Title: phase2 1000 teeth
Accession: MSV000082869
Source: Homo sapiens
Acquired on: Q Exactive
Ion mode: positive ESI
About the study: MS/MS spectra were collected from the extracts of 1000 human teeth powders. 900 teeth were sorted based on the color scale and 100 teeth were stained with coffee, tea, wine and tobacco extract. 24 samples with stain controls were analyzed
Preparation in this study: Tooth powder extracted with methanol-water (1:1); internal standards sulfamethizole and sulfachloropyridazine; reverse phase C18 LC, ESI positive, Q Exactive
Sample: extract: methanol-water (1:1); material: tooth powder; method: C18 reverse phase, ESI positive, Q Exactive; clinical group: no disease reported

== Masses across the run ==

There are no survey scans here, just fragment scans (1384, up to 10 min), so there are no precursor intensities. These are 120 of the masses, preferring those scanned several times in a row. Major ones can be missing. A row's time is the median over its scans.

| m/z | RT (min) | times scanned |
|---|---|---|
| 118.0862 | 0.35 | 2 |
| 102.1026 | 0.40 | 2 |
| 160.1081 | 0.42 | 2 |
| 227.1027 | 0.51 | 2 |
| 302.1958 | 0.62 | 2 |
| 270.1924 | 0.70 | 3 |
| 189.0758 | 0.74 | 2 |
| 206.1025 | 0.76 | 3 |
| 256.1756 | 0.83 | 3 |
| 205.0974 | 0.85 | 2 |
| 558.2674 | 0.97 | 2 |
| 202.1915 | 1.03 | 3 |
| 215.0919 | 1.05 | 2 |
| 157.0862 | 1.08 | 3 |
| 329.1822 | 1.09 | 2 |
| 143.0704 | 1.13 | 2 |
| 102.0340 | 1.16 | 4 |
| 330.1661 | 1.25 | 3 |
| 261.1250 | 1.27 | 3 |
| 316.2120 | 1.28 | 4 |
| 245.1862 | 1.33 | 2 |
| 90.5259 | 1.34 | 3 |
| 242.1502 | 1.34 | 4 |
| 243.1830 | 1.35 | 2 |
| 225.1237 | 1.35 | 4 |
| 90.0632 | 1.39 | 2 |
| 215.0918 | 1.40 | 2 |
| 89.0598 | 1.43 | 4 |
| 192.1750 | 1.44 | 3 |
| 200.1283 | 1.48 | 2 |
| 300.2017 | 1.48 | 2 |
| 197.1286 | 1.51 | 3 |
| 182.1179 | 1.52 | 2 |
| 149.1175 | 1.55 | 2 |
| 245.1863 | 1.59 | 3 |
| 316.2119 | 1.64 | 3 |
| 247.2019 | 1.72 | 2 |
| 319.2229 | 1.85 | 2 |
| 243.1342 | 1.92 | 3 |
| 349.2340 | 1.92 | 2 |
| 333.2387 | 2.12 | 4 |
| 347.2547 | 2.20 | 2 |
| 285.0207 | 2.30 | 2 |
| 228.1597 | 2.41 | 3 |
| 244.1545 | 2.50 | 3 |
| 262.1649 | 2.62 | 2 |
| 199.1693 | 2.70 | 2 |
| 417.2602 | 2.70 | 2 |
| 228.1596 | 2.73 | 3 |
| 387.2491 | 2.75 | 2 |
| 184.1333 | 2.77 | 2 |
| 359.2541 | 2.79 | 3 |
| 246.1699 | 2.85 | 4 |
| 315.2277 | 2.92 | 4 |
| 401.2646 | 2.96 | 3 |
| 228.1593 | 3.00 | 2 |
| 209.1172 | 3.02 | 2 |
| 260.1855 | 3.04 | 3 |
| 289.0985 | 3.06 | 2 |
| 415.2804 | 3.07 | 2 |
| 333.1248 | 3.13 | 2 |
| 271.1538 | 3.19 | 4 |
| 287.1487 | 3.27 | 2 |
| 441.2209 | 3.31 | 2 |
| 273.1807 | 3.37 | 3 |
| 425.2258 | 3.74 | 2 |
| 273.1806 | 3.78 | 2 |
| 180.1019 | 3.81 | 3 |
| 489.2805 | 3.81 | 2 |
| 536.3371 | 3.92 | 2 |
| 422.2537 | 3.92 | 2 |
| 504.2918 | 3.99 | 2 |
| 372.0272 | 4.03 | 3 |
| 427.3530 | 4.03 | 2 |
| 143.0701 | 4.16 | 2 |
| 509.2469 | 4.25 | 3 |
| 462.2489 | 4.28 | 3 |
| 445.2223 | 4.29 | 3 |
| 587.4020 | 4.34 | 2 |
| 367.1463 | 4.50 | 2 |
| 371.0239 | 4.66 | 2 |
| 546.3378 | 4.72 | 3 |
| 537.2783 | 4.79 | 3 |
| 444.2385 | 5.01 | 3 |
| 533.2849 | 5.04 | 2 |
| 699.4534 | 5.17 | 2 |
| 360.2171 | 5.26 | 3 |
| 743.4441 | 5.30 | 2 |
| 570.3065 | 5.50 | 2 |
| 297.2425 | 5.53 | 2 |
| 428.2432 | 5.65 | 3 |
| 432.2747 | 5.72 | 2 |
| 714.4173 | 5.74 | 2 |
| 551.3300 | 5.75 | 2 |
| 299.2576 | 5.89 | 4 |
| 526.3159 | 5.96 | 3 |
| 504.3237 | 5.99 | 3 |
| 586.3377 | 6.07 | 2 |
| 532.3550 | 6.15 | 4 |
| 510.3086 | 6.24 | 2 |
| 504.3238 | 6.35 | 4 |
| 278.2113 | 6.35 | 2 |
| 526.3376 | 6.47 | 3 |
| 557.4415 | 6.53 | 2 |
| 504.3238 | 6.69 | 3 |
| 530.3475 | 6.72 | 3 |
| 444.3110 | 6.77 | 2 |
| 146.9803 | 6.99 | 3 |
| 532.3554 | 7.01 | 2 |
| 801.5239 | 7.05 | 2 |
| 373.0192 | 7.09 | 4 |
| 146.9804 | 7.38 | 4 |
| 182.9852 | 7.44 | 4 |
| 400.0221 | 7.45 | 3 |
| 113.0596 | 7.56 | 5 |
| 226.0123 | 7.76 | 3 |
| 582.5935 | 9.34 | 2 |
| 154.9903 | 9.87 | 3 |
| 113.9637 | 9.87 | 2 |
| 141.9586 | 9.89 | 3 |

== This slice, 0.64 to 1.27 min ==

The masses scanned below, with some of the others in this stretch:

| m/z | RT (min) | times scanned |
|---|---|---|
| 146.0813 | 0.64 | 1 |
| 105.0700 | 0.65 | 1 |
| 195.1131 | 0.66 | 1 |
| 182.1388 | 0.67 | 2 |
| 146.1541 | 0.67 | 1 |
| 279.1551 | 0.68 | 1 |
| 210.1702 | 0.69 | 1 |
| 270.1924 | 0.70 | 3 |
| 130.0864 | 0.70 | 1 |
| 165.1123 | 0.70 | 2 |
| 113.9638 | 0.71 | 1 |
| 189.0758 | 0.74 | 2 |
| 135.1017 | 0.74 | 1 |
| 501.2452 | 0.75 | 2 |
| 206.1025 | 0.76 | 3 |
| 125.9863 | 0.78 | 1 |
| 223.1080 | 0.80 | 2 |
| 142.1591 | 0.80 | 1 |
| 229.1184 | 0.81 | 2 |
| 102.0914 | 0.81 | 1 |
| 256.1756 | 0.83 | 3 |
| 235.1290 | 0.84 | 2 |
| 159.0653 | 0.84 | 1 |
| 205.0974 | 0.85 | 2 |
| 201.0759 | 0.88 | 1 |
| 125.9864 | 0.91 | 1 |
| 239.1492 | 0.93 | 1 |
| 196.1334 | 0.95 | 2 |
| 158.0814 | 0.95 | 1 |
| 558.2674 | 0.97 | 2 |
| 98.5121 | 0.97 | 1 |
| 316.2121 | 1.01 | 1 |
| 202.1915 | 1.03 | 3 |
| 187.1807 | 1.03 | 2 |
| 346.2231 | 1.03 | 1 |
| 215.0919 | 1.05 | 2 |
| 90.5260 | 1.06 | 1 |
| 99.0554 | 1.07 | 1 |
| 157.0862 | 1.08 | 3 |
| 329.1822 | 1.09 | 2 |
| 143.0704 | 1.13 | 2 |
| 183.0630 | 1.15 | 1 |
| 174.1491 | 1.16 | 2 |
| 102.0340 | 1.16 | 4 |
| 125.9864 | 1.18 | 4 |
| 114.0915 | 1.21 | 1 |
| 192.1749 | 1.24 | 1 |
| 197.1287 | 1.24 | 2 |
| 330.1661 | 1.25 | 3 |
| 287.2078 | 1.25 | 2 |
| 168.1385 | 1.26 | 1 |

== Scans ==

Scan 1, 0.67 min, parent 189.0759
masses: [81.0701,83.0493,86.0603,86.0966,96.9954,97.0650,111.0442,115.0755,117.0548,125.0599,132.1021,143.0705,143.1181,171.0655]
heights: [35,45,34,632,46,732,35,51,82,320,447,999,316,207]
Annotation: Precursor loses H2O to 171.0655, CH2O2 to 143.0705, CH2O2 + H2O to 125.0599. Fragments with one fitting formula: 143.0705 C7H11O3+, 125.0599 C7H9O2+, 117.0548 C5H9O3+, 115.0755 C6H11O2+, 97.0650 C6H9O+.

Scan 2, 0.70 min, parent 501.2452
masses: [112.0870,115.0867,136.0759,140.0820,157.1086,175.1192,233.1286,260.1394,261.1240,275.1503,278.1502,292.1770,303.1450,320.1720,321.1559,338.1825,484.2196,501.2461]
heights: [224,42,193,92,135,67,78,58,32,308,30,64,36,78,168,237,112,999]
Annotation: [M+H]+ of C24H32N6O6; probably Arg-Tyr-Tyr, NC(N)=NCCCC(N)C(=O)NC(Cc1ccc(O)cc1)C(=O)NC(Cc1ccc(O)cc1)C(=O)O or a near isomer.
Annotated peaks:
112.0870 C5H10N3+
115.0867 C5H11N2O+
136.0759 C8H10NO+
140.0820 C6H10N3O+
157.1086 C6H13N4O+
175.1192 C6H15N4O2+
233.1286 C13H17N2O2+
260.1394 C14H18N3O2+
261.1240 C14H17N2O3+
278.1502 C14H20N3O3+
303.1450 C15H19N4O3+ (C9H14N2O3 lost)
320.1720 C15H22N5O3+ (C9H11NO3 lost)
321.1559 C15H21N4O4+ (C9H12N2O2 lost)
338.1825 C15H24N5O4+ (C9H9NO2 lost)
484.2196 C24H30N5O6+ (NH3 lost)
501.2461 precursor

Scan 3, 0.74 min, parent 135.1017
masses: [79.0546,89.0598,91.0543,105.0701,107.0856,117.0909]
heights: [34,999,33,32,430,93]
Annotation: Tentatively 2-(2-Ethoxyethoxy)ethanol, CCOCCOCCO (C6H14O3, [M+H]+). Class: Organooxygen compounds.
Possible structures for C6H14O3 [M+H]+ (probability):
2-(2-Ethoxyethoxy)ethanol, CCOCCOCCO, p=0.69
none of these, p=0.31
Annotated peaks:
89.0598 C4H9O2+ (C2H6O lost)
117.0909 C6H13O2+ (H2O lost)

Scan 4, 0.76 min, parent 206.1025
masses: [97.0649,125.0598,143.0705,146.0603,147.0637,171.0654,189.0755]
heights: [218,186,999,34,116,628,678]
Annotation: Likely formula C8H12O5 ([M+NH4]+, ion C8H16NO5+).
Annotated peaks:
97.0649 C6H9O+ (C2H7NO4 lost)
125.0598 C7H9O2+
143.0705 C7H11O3+ (CH5NO2 lost)
171.0654 C8H11O4+ (H2O + NH3 lost)
189.0755 C8H13O5+ (NH3 lost)

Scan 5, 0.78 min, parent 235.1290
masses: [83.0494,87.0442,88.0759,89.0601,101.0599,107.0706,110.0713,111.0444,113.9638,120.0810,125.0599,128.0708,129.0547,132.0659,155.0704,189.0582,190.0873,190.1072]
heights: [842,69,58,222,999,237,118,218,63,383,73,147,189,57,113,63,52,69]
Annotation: Candidate ion formulas, none certain: C9H19N2O5+, score 0.50. Under C9H19N2O5+: peaks explained: 190.1072 C8H16NO4+, 155.0704 C8H11O3+, 132.0659 C5H10NO3+, 129.0547 C6H9O3+, 128.0708 C6H10NO2+, 125.0599 C7H9O2+, 120.0810 C8H10N+, 111.0444 C6H7O2+, 107.0706 C4H11O3+, 101.0599 C5H9O2+, 89.0601 C4H9O2+, 88.0759 C4H10NO+, 87.0442 C4H7O2+, 83.0494 C5H7O+.

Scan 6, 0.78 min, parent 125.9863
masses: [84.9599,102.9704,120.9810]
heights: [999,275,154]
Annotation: Probably not a sample metabolite as such: calcium adduct ion, CaC3H4NO2+.

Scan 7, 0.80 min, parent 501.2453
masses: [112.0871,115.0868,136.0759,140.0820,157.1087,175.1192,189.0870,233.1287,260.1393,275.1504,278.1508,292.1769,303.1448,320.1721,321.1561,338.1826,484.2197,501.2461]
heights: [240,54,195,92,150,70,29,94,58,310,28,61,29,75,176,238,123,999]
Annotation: [M+H]+ of C24H32N6O6; probably Arg-Tyr-Tyr, NC(N)=NCCCC(N)C(=O)NC(Cc1ccc(O)cc1)C(=O)NC(Cc1ccc(O)cc1)C(=O)O or a near isomer. Class: Polypeptides.
Annotated peaks:
112.0871 C5H10N3+
115.0868 C5H11N2O+
136.0759 C8H10NO+
140.0820 C6H10N3O+
157.1087 C6H13N4O+
175.1192 C6H15N4O2+
189.0870 C7H13N2O4+
233.1287 C13H17N2O2+
260.1393 C14H18N3O2+
278.1508 C14H20N3O3+
303.1448 C15H19N4O3+ (C9H14N2O3 lost)
320.1721 C15H22N5O3+ (C9H11NO3 lost)
321.1561 C15H21N4O4+ (C9H12N2O2 lost)
338.1826 C15H24N5O4+ (C9H9NO2 lost)
484.2197 C24H30N5O6+ (NH3 lost)
501.2461 precursor

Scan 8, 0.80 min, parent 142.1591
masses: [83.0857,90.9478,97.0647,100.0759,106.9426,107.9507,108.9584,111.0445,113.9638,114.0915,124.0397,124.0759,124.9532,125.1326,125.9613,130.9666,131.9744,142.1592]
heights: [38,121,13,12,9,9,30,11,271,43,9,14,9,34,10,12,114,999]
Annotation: Reads as inorganic or metal-containing ion.

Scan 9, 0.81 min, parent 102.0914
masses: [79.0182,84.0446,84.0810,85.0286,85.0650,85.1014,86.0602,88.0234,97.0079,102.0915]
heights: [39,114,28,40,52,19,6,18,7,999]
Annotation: Composition C5H12NO+; not identified further.

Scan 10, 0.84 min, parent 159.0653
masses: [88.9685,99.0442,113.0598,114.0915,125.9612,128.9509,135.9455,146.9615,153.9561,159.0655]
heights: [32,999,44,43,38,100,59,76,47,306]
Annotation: Best ion formula, uncertain: C7H11O4+.
Annotated peaks:
99.0442 C5H7O2+ (C2H4O2 lost)
113.0598 C6H9O2+ (CH2O2 lost)
159.0655 precursor

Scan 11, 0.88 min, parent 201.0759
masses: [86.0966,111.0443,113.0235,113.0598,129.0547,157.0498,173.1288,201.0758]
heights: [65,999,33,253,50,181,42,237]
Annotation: Composition C9H13O5+; not identified further.
Annotated peaks:
111.0443 C6H7O2+ (C3H6O3 lost)
113.0598 C6H9O2+ (C3H4O3 lost)
129.0547 C6H9O3+ (C3H4O2 lost)
157.0498 C7H9O4+ (C2H4O lost)
201.0758 precursor

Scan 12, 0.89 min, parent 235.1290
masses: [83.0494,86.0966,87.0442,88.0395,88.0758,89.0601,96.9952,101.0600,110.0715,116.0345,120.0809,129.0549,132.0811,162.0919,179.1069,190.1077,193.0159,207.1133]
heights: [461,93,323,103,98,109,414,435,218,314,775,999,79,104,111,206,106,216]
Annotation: Best ion formula, uncertain: C9H19N2O5+. Another ion of the same compound would help confirm this.
Annotated peaks:
83.0494 C5H7O+ (C4H12N2O4 lost)
86.0966 C5H12N+ (C4H7NO5 lost)
87.0442 C4H7O2+ (C5H12N2O3 lost)
88.0395 C3H6NO2+ (C6H13NO3 lost)
88.0758 C4H10NO+ (C5H9NO4 lost)
89.0601 C4H9O2+ (C5H10N2O3 lost)
101.0600 C5H9O2+ (C4H10N2O3 lost)
116.0345 C4H6NO3+ (C5H13NO2 lost)
120.0809 C8H10N+
129.0549 C6H9O3+ (C3H10N2O2 lost)
190.1077 C8H16NO4+ (CH3NO lost)

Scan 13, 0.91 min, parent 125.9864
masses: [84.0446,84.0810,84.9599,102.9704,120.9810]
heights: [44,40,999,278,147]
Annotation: Probably not a sample metabolite as such: calcium adduct ion, CaC3H4NO2+.

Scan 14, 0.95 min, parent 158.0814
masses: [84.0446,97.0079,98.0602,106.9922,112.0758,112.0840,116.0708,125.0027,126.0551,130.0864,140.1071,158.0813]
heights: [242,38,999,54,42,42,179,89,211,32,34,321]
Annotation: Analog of N-acetyl-dl-glutamic acid (CC(=O)NC(CCC(=O)O)C(=O)O); mass difference -31.9898, -O2. (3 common, 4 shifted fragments) Ion C7H12NO3+, neutral C7H11NO3. The scaffold is a hypothesis.
Annotated peaks:
84.0446 C4H6NO+ (C3H6O2 lost)
98.0602 C5H8NO+ (C2H4O2 lost)
112.0758 C6H10NO+ (CH2O2 lost)
116.0708 C5H10NO2+ (C2H2O lost)
126.0551 C6H8NO2+ (CH4O lost)
130.0864 C6H12NO2+ (CO lost)
158.0813 precursor

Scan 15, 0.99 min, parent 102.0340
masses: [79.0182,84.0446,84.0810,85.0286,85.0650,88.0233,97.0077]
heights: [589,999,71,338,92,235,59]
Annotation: Not annotated.

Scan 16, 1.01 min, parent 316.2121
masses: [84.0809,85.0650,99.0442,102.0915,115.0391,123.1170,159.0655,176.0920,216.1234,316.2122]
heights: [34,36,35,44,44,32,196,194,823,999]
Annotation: Tentatively COC(=O)CCC(=O)OCCN1C(C)(C)CC(O)CC1(C)C (C16H29NO5, [M+H]+).
Possible structures for C16H29NO5 [M+H]+ (probability):
COC(=O)CCC(=O)OCCN1C(C)(C)CC(O)CC1(C)C, p=0.66
C=C(CC(=O)OC)OOCCN1C(C)(C)CC(O)CC1(C)C, p=0.06
COC(=O)CCC(=O)OCCN1C(C)(C)CCC(O)C1(C)C, p=0.03
none of these, p=0.25
Annotated peaks:
84.0809 C5H10N+
85.0650 C5H9O+
99.0442 C5H7O2+
102.0915 C5H12NO+
115.0391 C5H7O3+
159.0655 C7H11O4+ (C9H19NO lost)
176.0920 C7H14NO4+ (C9H16O lost)
216.1234 C10H18NO4+ (C6H12O lost)
316.2122 precursor

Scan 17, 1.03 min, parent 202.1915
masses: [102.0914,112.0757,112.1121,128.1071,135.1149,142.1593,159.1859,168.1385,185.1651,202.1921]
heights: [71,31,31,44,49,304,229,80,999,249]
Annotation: Tentatively 9-aminononylurea, NCCCCCCCCCNC(N)=O (C10H23N3O, [M+H]+).
Possible structures for C10H23N3O [M+H]+ (probability):
9-aminononylurea, NCCCCCCCCCNC(N)=O, p=0.61
CC(CN)CC(C)(C)CCNC(N)=O (in silico), p=0.03
none of these, p=0.36
Annotated peaks:
102.0914 C5H12NO+ (C5H12N2 lost)
128.1071 C7H14NO+ (C3H10N2 lost)
142.1593 C9H20N+ (CH4N2O lost)
159.1859 C9H23N2+ (HNCO lost)
185.1651 C10H21N2O+ (NH3 lost)
202.1921 precursor

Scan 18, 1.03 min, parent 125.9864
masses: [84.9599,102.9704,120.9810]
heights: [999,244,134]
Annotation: Probably not a sample metabolite as such: calcium adduct ion, CaC3H4NO2+.

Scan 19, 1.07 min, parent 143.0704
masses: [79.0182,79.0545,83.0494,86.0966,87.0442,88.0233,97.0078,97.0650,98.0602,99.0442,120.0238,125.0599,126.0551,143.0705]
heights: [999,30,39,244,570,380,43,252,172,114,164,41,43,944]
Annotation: Precursor loses CH2O2 to 97.0650. Fragments with one fitting formula: 99.0442 C5H7O2+, 98.0602 C5H8NO+, 97.0650 C6H9O+, 87.0442 C4H7O2+.

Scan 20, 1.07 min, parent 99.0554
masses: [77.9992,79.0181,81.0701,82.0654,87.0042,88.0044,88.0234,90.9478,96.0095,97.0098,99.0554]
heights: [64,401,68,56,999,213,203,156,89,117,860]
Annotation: Composition C4H7N2O+; not identified further. A better scan would help confirm this. Much of the strong signal is not assigned to this ion.

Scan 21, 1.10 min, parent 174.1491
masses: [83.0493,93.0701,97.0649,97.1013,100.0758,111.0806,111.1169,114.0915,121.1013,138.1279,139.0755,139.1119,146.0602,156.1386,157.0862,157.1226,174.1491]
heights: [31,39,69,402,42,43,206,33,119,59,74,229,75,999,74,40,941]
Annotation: Tentatively 9-aminononanoic acid, NCCCCCCCCC(=O)O (C9H19NO2, [M+H]+).
Possible structures for C9H19NO2 [M+H]+ (probability):
9-aminononanoic acid, NCCCCCCCCC(=O)O, p=0.63
none of these, p=0.37
Annotated peaks:
97.0649 C6H9O+
97.1013 C7H13+ (C2H7NO2 lost)
100.0758 C5H10NO+ (C4H10O lost)
111.0806 C7H11O+
111.1169 C8H15+ (CH5NO2 lost)
121.1013 C9H13+ (2 H2O + NH3 lost)
138.1279 C9H16N+ (2 H2O lost)
139.1119 C9H15O+ (H2O + NH3 lost)
156.1386 C9H18NO+ (H2O lost)
157.1226 C9H17O2+ (NH3 lost)
174.1491 precursor

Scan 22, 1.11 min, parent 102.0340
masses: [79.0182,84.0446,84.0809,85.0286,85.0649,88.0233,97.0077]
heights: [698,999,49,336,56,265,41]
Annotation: Unassigned.

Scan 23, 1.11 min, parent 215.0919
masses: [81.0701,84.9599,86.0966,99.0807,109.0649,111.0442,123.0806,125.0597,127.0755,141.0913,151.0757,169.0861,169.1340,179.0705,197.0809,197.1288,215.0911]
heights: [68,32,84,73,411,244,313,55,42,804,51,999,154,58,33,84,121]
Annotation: Likely formula C10H14O5 ([M+H]+, ion C10H15O5+).
Annotated peaks:
81.0701 C6H9+ (C4H6O5 lost)
99.0807 C6H11O+ (C4H4O4 lost)
109.0649 C7H9O+ (C3H6O4 lost)
111.0442 C6H7O2+ (C4H8O3 lost)
123.0806 C8H11O+ (C2H4O4 lost)
125.0597 C7H9O2+ (C3H6O3 lost)
127.0755 C7H11O2+ (C3H4O3 lost)
141.0913 C8H13O2+ (C2H2O3 lost)
151.0757 C9H11O2+ (CH2O2 + H2O lost)
169.0861 C9H13O3+ (CH2O2 lost)
179.0705 C10H11O3+ (2 H2O lost)
215.0911 precursor

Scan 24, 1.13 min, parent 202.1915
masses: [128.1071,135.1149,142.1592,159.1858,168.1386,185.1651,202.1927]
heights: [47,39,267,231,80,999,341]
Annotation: Tentatively 9-aminononylurea, NCCCCCCCCCNC(N)=O (C10H23N3O, [M+H]+). Class: Carboximidic acids and derivatives.
Possible structures for C10H23N3O [M+H]+ (probability):
9-aminononylurea, NCCCCCCCCCNC(N)=O, p=0.61
CC(CN)CC(C)(C)CCNC(N)=O (in silico), p=0.03
none of these, p=0.36
Annotated peaks:
128.1071 C7H14NO+ (C3H10N2 lost)
142.1592 C9H20N+ (CH4N2O lost)
159.1858 C9H23N2+ (HNCO lost)
185.1651 C10H21N2O+ (NH3 lost)
202.1927 precursor

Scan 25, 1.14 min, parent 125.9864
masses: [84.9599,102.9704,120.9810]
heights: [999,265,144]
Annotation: Probably not a sample metabolite as such: calcium adduct ion, CaC3H4NO2+.

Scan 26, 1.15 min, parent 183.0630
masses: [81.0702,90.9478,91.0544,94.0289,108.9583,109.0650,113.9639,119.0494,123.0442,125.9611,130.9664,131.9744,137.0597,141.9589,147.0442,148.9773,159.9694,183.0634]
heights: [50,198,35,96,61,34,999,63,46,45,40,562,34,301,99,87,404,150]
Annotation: Best ion formula, uncertain: C7H12NaO4+. Much of the strong signal is not assigned to this ion.

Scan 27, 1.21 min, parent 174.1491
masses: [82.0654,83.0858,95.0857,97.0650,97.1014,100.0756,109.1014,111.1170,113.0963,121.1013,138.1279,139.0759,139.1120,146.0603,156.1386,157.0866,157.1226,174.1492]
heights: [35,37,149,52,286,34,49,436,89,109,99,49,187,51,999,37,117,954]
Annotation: Tentatively 9-aminononanoic acid, NCCCCCCCCC(=O)O (C9H19NO2, [M+H]+).
Possible structures for C9H19NO2 [M+H]+ (probability):
9-aminononanoic acid, NCCCCCCCCC(=O)O, p=0.61
none of these, p=0.39
Annotated peaks:
95.0857 C7H11+
97.0650 C6H9O+
97.1014 C7H13+ (C2H7NO2 lost)
109.1014 C8H13+
111.1170 C8H15+ (CH5NO2 lost)
113.0963 C7H13O+ (C2H7NO lost)
121.1013 C9H13+ (2 H2O + NH3 lost)
138.1279 C9H16N+ (2 H2O lost)
139.1120 C9H15O+ (H2O + NH3 lost)
156.1386 C9H18NO+ (H2O lost)
157.1226 C9H17O2+ (NH3 lost)
174.1492 precursor

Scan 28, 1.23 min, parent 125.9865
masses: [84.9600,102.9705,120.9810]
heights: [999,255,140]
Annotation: Probably not a sample metabolite as such: calcium adduct ion, CaC3H4NO2+.

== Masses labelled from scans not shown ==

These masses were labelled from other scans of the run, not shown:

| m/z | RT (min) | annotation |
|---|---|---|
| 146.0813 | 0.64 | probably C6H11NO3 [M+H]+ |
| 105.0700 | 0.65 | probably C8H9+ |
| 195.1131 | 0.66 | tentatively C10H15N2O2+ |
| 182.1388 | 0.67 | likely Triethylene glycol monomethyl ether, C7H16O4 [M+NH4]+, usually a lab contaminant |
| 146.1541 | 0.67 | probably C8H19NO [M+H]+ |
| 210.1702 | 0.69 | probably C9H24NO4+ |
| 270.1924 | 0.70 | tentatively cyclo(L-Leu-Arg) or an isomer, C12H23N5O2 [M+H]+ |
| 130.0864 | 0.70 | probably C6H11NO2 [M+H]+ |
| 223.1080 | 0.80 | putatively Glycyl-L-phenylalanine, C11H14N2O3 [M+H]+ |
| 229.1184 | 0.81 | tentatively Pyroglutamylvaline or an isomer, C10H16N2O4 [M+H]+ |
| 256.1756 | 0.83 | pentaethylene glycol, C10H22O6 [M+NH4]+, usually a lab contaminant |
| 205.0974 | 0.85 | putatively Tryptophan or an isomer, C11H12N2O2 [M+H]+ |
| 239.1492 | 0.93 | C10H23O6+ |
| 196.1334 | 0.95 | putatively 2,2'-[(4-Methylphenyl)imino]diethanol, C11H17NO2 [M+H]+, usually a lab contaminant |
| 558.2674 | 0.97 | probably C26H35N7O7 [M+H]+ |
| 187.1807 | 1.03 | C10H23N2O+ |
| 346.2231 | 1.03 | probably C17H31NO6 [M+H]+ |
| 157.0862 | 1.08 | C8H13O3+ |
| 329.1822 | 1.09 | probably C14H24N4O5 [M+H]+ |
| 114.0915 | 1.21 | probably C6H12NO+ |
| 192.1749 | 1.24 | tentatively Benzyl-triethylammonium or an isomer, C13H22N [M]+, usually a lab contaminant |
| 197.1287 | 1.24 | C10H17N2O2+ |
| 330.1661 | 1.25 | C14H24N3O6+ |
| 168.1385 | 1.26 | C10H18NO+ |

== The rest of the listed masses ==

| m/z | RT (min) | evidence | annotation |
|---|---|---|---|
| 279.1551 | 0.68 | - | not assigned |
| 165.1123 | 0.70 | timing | probably [M+H]+ of the molecule that gives 182.1388 (likely Triethylene glycol monomethyl ether), usually a lab contaminant |
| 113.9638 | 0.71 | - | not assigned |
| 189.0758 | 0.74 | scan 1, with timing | probably [M+H]+ of the molecule that gives 206.1025 (C8H12O5) |
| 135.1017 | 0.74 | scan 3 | tentatively 2-(2-Ethoxyethoxy)ethanol, C6H14O3 [M+H]+, usually a lab contaminant |
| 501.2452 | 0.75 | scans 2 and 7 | likely Arg-Tyr-Tyr or an isomer, C24H32N6O6 [M+H]+ |
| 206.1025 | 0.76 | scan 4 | probably C8H12O5 [M+NH4]+ |
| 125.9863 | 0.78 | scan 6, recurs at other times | probably a calcium adduct ion (perhaps background, or a peak's tail) |
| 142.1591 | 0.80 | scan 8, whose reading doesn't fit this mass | not assigned |
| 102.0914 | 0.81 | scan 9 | probably C5H12NO+ |
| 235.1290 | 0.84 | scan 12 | tentatively C9H19N2O5+ |
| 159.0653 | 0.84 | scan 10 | tentatively C7H11O4+ |
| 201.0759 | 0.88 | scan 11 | C9H13O5+ |
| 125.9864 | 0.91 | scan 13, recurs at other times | probably a calcium adduct ion (perhaps background, or a peak's tail) |
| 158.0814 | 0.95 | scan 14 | C7H12NO3+ |
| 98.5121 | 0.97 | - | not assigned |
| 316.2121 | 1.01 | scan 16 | tentatively COC(=O)CCC(=O)OCCN1C(C)(C)CC(O)CC1(C)C, C16H29NO5 [M+H]+, usually a lab contaminant |
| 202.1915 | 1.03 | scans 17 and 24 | tentatively 9-aminononylurea, C10H23N3O [M+H]+ |
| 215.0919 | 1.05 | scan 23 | probably C10H14O5 [M+H]+ |
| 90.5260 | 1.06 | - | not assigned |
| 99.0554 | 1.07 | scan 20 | probably C4H7N2O+ (the spectrum may be mixed) |
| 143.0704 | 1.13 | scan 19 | not assigned |
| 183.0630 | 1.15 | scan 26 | tentatively C7H12NaO4+ (the spectrum may be mixed) |
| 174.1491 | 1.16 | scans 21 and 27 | tentatively 9-aminononanoic acid, C9H19NO2 [M+H]+ |
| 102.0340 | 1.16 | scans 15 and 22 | not assigned |
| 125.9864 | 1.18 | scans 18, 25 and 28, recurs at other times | probably a calcium adduct ion (perhaps background, or a peak's tail) |
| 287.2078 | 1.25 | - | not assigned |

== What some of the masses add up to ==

- At 0.67 min, 2 masses probably come from one molecule, likely Triethylene glycol monomethyl ether (C7H16O4), usually a lab contaminant: 182.1388 [M+NH4]+ and 165.1123 [M+H]+.
- At 0.76 min, 2 masses probably come from one molecule, C8H12O5: 206.1025 [M+NH4]+ and 189.0758 [M+H]+.